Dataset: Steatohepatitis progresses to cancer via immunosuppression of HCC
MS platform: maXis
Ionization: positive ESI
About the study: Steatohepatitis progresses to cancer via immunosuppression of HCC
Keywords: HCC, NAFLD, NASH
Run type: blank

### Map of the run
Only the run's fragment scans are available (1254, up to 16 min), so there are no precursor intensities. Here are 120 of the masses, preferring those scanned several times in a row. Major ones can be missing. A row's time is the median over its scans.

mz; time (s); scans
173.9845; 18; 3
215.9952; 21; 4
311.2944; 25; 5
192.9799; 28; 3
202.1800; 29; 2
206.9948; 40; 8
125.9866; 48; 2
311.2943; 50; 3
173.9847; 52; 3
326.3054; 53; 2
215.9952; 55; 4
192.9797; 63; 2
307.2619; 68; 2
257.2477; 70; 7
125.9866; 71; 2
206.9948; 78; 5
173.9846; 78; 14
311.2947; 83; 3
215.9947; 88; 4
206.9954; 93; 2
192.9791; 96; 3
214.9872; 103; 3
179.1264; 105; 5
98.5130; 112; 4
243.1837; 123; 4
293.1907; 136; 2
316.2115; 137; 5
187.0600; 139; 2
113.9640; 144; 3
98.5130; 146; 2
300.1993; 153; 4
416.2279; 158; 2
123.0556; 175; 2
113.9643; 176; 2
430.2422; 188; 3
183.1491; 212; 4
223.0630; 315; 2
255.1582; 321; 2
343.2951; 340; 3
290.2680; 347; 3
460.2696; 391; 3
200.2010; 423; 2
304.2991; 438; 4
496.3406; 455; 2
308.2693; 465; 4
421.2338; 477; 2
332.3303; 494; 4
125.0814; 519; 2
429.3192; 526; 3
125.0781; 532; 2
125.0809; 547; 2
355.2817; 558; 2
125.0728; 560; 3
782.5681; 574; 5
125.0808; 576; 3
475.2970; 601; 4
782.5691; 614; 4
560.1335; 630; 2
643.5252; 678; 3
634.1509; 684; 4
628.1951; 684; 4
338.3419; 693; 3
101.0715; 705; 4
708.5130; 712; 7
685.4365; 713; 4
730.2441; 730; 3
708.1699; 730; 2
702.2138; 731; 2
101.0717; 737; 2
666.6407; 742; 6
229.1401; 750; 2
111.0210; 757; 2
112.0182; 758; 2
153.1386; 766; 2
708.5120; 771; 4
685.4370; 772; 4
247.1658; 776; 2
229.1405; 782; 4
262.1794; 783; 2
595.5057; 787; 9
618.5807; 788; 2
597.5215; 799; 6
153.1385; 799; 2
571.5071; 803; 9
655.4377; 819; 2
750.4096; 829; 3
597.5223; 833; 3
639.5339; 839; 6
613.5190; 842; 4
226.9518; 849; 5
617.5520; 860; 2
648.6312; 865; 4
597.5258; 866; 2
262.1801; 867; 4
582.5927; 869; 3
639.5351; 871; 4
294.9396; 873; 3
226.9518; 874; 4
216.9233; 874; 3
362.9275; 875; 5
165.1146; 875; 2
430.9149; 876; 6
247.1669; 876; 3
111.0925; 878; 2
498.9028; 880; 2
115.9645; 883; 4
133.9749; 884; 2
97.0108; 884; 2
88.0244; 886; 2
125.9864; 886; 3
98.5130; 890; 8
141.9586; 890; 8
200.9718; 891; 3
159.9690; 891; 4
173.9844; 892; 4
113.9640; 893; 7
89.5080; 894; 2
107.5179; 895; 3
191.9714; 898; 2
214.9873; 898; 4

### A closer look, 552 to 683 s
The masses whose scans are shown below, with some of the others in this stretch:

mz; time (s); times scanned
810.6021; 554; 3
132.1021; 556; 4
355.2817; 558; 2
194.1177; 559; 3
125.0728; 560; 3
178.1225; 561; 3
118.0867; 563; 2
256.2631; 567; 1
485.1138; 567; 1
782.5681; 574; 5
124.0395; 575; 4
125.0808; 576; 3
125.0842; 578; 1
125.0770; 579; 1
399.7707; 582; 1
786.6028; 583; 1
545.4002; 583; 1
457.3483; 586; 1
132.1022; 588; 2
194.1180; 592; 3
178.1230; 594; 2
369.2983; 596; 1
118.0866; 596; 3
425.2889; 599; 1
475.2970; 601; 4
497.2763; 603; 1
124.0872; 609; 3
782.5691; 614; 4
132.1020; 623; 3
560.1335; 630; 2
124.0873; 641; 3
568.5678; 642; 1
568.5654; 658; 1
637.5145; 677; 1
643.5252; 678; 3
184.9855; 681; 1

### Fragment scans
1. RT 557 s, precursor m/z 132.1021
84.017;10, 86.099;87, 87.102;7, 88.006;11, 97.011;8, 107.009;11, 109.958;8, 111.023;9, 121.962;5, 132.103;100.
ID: Ion formula C6H14NO2+; adduct and structure open. This scan alone may not settle the call.

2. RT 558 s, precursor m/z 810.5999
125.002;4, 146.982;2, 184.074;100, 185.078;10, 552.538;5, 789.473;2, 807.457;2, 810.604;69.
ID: Ion C46H85NO8P+, likely [M+H]+ of C46H84NO8P; structure open. Estimated probability 0.93. Class: Glycerophospholipids.

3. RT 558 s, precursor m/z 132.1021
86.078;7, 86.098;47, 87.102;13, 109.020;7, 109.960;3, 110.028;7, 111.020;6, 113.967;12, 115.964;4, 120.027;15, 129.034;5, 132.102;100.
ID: Ion formula C6H14NO2+; adduct and structure open. This scan alone may not settle the call.

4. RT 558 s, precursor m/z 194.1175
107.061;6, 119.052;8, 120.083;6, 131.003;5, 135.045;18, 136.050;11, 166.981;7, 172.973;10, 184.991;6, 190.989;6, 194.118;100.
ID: Ion formula probably C11H16NO2+.

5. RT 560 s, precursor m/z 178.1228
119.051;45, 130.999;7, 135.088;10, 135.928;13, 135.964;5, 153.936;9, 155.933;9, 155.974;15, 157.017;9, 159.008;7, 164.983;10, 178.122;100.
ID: Ion formula C11H16NO+; adduct and structure open. This scan alone may not settle the call.

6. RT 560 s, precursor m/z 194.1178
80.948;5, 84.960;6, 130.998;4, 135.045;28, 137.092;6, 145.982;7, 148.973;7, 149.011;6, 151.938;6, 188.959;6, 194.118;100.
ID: Ion formula probably C11H16NO2+.

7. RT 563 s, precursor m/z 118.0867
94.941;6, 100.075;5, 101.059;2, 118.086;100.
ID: Ion formula C5H12NO2+; adduct and structure open. Estimated probability 0.97.
Annotated peaks: 100.075 C5H10NO+ (H2O lost); 101.059 C5H9O2+ (NH3 lost); 118.086 precursor

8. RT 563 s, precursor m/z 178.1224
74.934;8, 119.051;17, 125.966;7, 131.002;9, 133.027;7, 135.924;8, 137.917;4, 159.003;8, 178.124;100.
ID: Ion formula C11H16NO+; adduct and structure open. This scan alone may not settle the call.

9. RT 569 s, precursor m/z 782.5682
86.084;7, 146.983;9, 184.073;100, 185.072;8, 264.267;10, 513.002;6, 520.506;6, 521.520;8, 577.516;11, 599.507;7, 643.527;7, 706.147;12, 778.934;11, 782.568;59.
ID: Ion C44H81NO8P+, likely [M+H]+ of C44H80NO8P; structure open. Estimated probability 0.74. Class: Glycerophospholipids.
Annotated peaks: 146.983 C4H4O4P+; 184.073 C5H15NO4P+; 264.267 C18H34N+; 520.506 C34H66NO2+; 599.507 C39H67O4+ (C5H14NO4P lost); 782.568 precursor

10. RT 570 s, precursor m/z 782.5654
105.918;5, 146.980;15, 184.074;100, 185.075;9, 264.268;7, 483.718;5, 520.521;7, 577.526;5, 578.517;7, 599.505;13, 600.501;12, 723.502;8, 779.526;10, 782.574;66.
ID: Ion formula probably C42H82NNaO8P+. Estimated probability 0.66. Class: Glycerophospholipids.

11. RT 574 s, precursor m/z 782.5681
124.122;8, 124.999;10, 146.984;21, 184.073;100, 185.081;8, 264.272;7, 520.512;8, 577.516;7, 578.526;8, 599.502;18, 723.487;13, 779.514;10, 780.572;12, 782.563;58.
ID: Probably PC 36:4, C44H80NO8P, as [M+H]+. Estimated probability 0.74.
Annotated peaks: 124.999 C2H6O4P+; 146.984 C4H4O4P+; 184.073 C5H15NO4P+; 185.081 C9H13O4+; 520.512 C34H66NO2+; 599.502 C39H67O4+ (C5H14NO4P lost); 723.487 C41H72O8P+ (C3H9N lost); 782.563 precursor

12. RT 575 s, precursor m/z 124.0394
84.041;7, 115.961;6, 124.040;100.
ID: Ion formula C6H6NO2+; adduct and structure open. This scan alone may not settle the call.

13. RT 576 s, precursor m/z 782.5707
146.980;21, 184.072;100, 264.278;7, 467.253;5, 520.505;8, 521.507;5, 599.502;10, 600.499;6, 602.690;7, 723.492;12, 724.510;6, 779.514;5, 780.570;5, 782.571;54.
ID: A weak lead: PC 36:4, C44H80NO8P, [M+H]+. Estimated probability 0.57.
Annotated peaks: 184.072 C5H15NO4P+; 467.253 C25H40O6P+; 521.507 C38H65+; 599.502 C39H67O4+ (C5H14NO4P lost); 600.499 C38H66NO4+ (C6H15O4P lost); 723.492 C41H72O8P+ (C3H9N lost)

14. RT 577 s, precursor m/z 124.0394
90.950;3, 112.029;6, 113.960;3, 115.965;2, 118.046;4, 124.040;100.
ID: Ion formula C6H6NO2+; adduct and structure open. This scan alone may not settle the call.

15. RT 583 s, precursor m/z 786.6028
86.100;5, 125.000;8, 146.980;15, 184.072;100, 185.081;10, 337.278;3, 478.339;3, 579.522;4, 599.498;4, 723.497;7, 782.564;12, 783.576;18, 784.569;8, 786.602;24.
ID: Ion formula probably C44H85NO8P+. This scan alone may not settle the call. Estimated probability 0.83.
Annotated peaks: 125.000 C2H6O4P+; 184.072 C5H15NO4P+; 185.081 C9H13O4+; 786.602 precursor

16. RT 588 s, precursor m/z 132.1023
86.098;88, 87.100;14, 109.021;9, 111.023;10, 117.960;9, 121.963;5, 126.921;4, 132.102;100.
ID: Tentatively Leucine, CC(C)CC(N)C(=O)O or a related isomer (C6H13NO2, [M+H]+). Estimated probability 0.67. Class: Carboxylic acids and derivatives. This scan alone may not settle the call.
Annotated peaks: 86.098 C5H12N+ (CH2O2 lost); 132.102 precursor

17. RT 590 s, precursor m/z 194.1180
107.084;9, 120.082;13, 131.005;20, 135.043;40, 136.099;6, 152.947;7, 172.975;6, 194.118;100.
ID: Ion C11H16NO2+, likely [M+H]+ of C11H15NO2; structure open. Estimated probability 0.70.
Annotated peaks: 107.084 C8H11+ (C3H5NO2 lost); 120.082 C8H10N+ (C3H6O2 lost); 135.043 C8H7O2+ (C3H9N lost); 194.118 precursor

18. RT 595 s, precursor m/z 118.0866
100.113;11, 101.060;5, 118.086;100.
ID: Ion formula C5H12NO2+; adduct and structure open. This scan alone may not settle the call.

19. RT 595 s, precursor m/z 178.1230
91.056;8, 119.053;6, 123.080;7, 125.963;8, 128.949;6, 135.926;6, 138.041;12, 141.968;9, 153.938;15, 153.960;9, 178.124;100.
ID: Ion formula C11H16NO+; adduct and structure open. This scan alone may not settle the call.

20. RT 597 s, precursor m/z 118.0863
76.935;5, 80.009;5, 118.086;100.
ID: Ion formula probably C5H12NO2+. This scan alone may not settle the call.

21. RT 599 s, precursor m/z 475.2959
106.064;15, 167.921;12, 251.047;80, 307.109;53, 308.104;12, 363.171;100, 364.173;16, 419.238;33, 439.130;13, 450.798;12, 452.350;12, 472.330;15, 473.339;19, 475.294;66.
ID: [M+H]+ of C28H43O4P; best candidate, uncertain: bis(2,4-ditert-butylphenyl) hydrogen phosphate, CC(C)(C)c1ccc(OP(=O)(O)Oc2ccc(C(C)(C)C)cc2C(C)(C)C)c(C(C)(C)C)c1. Estimated probability 0.52. Class: Organic phosphoric acids and derivatives. This scan alone may not settle the call.
Possible structures for C28H43O4P [M+H]+ (probability): bis(2,4-ditert-butylphenyl) hydrogen phosphate, CC(C)(C)c1ccc(OP(=O)(O)Oc2ccc(C(C)(C)C)cc2C(C)(C)C)c(C(C)(C)C)c1, p=52%; not listed, p=48%
Annotated peaks: 307.109 C16H20O4P+ (C12H24 lost); 363.171 C20H28O4P+ (C8H16 lost); 419.238 C24H36O4P+ (C4H8 lost); 475.294 precursor

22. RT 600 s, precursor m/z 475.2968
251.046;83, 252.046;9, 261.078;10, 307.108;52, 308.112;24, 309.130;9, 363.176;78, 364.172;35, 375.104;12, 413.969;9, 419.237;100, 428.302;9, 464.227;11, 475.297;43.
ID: [M+H]+ of C28H43O4P; best candidate, uncertain: bis(2,4-ditert-butylphenyl) hydrogen phosphate, CC(C)(C)c1ccc(OP(=O)(O)Oc2ccc(C(C)(C)C)cc2C(C)(C)C)c(C(C)(C)C)c1. Estimated probability 0.54. Class: Organic phosphoric acids and derivatives. This scan alone may not settle the call.
Possible structures for C28H43O4P [M+H]+ (probability): bis(2,4-ditert-butylphenyl) hydrogen phosphate, CC(C)(C)c1ccc(OP(=O)(O)Oc2ccc(C(C)(C)C)cc2C(C)(C)C)c(C(C)(C)C)c1, p=54%; not listed, p=46%
Annotated peaks: 251.046 C12H12O4P+; 307.108 C16H20O4P+ (C12H24 lost); 419.237 C24H36O4P+ (C4H8 lost); 475.297 precursor

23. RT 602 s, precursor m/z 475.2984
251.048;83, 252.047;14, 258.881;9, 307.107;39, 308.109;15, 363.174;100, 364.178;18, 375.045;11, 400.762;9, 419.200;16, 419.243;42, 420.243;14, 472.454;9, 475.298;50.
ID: Ion formula probably C28H44O4P+.

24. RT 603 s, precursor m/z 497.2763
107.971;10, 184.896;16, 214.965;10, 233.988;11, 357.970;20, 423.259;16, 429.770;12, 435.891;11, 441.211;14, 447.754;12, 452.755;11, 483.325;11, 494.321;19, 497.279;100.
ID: Comes out with scan 21, and the two masses fit one molecule, C28H43O4P, as [M+H]+ there and [M+Na]+ here. The ion is then C28H43NaO4P+.

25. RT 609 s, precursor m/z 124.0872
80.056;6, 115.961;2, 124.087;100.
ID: Ion formula probably C6H10N3+. This scan alone may not settle the call.

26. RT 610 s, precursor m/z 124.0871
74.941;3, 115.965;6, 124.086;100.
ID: Ion formula probably C6H10N3+. This scan alone may not settle the call.

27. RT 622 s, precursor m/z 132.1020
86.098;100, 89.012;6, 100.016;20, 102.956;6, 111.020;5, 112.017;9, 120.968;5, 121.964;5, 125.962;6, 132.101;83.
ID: Tentatively Leucine, CC(C)CC(N)C(=O)O or a related isomer (C6H13NO2, [M+H]+). Estimated probability 0.53. Class: Carboxylic acids and derivatives. This scan alone may not settle the call.
Annotated peaks: 86.098 C5H12N+ (CH2O2 lost); 132.101 precursor

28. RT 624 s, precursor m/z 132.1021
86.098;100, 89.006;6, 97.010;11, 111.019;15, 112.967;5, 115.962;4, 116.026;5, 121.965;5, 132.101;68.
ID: Tentatively Leucine, CC(C)CC(N)C(=O)O or a related isomer (C6H13NO2, [M+H]+). Estimated probability 0.53. Class: Carboxylic acids and derivatives. This scan alone may not settle the call.
Annotated peaks: 86.098 C5H12N+ (CH2O2 lost); 132.101 precursor

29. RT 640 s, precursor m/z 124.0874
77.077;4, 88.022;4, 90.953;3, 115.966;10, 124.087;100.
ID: Ion formula probably C6H10N3+. This scan alone may not settle the call.

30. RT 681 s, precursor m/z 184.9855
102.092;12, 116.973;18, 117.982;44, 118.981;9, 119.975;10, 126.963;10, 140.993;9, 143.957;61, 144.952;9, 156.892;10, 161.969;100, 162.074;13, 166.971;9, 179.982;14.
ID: Reads as inorganic or metal-containing ion. Estimated probability 0.80.

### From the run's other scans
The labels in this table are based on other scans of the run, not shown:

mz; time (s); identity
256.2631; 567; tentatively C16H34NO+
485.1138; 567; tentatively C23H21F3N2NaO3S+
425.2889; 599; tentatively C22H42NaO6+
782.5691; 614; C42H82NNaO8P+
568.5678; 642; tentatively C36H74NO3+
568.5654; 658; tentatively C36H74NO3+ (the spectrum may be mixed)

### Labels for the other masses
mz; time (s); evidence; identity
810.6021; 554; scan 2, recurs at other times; probably C46H84NO8P [M+H]+ (perhaps background, or a peak's tail)
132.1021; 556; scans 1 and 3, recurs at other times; probably C6H14NO2+ (perhaps background, or a peak's tail)
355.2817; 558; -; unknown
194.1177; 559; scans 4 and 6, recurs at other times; tentatively C11H16NO2+ (perhaps background, or a peak's tail)
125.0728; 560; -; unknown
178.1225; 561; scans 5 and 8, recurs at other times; probably C11H16NO+ (perhaps background, or a peak's tail)
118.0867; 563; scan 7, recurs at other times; C5H12NO2+ (perhaps background, or a peak's tail)
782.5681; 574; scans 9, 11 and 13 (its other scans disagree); likely PC 36:4, C44H80NO8P [M+H]+
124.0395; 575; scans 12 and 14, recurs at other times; probably C6H6NO2+ (perhaps background, or a peak's tail)
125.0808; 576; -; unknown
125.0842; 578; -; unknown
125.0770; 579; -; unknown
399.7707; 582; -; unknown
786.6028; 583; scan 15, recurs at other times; tentatively C44H85NO8P+ (perhaps background, or a peak's tail)
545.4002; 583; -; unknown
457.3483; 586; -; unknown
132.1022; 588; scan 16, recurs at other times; tentatively Leucine or an isomer, C6H13NO2 [M+H]+ (perhaps background, or a peak's tail)
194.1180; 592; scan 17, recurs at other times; probably C11H15NO2 [M+H]+ (perhaps background, or a peak's tail)
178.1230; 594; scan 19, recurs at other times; probably C11H16NO+ (perhaps background, or a peak's tail)
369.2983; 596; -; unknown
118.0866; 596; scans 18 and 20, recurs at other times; probably C5H12NO2+ (perhaps background, or a peak's tail)
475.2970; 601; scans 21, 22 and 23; tentatively bis(2,4-ditert-butylphenyl) hydrogen phosphate, C28H43O4P [M+H]+, usually a lab contaminant
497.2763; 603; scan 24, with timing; probably [M+Na]+ of the molecule that gives 475.2970 (C28H43O4P), usually a lab contaminant
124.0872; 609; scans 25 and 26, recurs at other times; tentatively C6H10N3+ (perhaps background, or a peak's tail)
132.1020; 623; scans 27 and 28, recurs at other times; tentatively Leucine or an isomer, C6H13NO2 [M+H]+ (perhaps background, or a peak's tail)
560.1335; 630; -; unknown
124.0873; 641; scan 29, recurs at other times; tentatively C6H10N3+ (perhaps background, or a peak's tail)
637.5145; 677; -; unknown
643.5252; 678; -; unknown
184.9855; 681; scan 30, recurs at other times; probably an inorganic or metal-containing ion (perhaps background, or a peak's tail)

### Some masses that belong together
- At 601 s, 2 masses probably come from one molecule, tentatively bis(2,4-ditert-butylphenyl) hydrogen phosphate (C28H43O4P), usually a lab contaminant: 475.2970 [M+H]+ and 497.2763 [M+Na]+.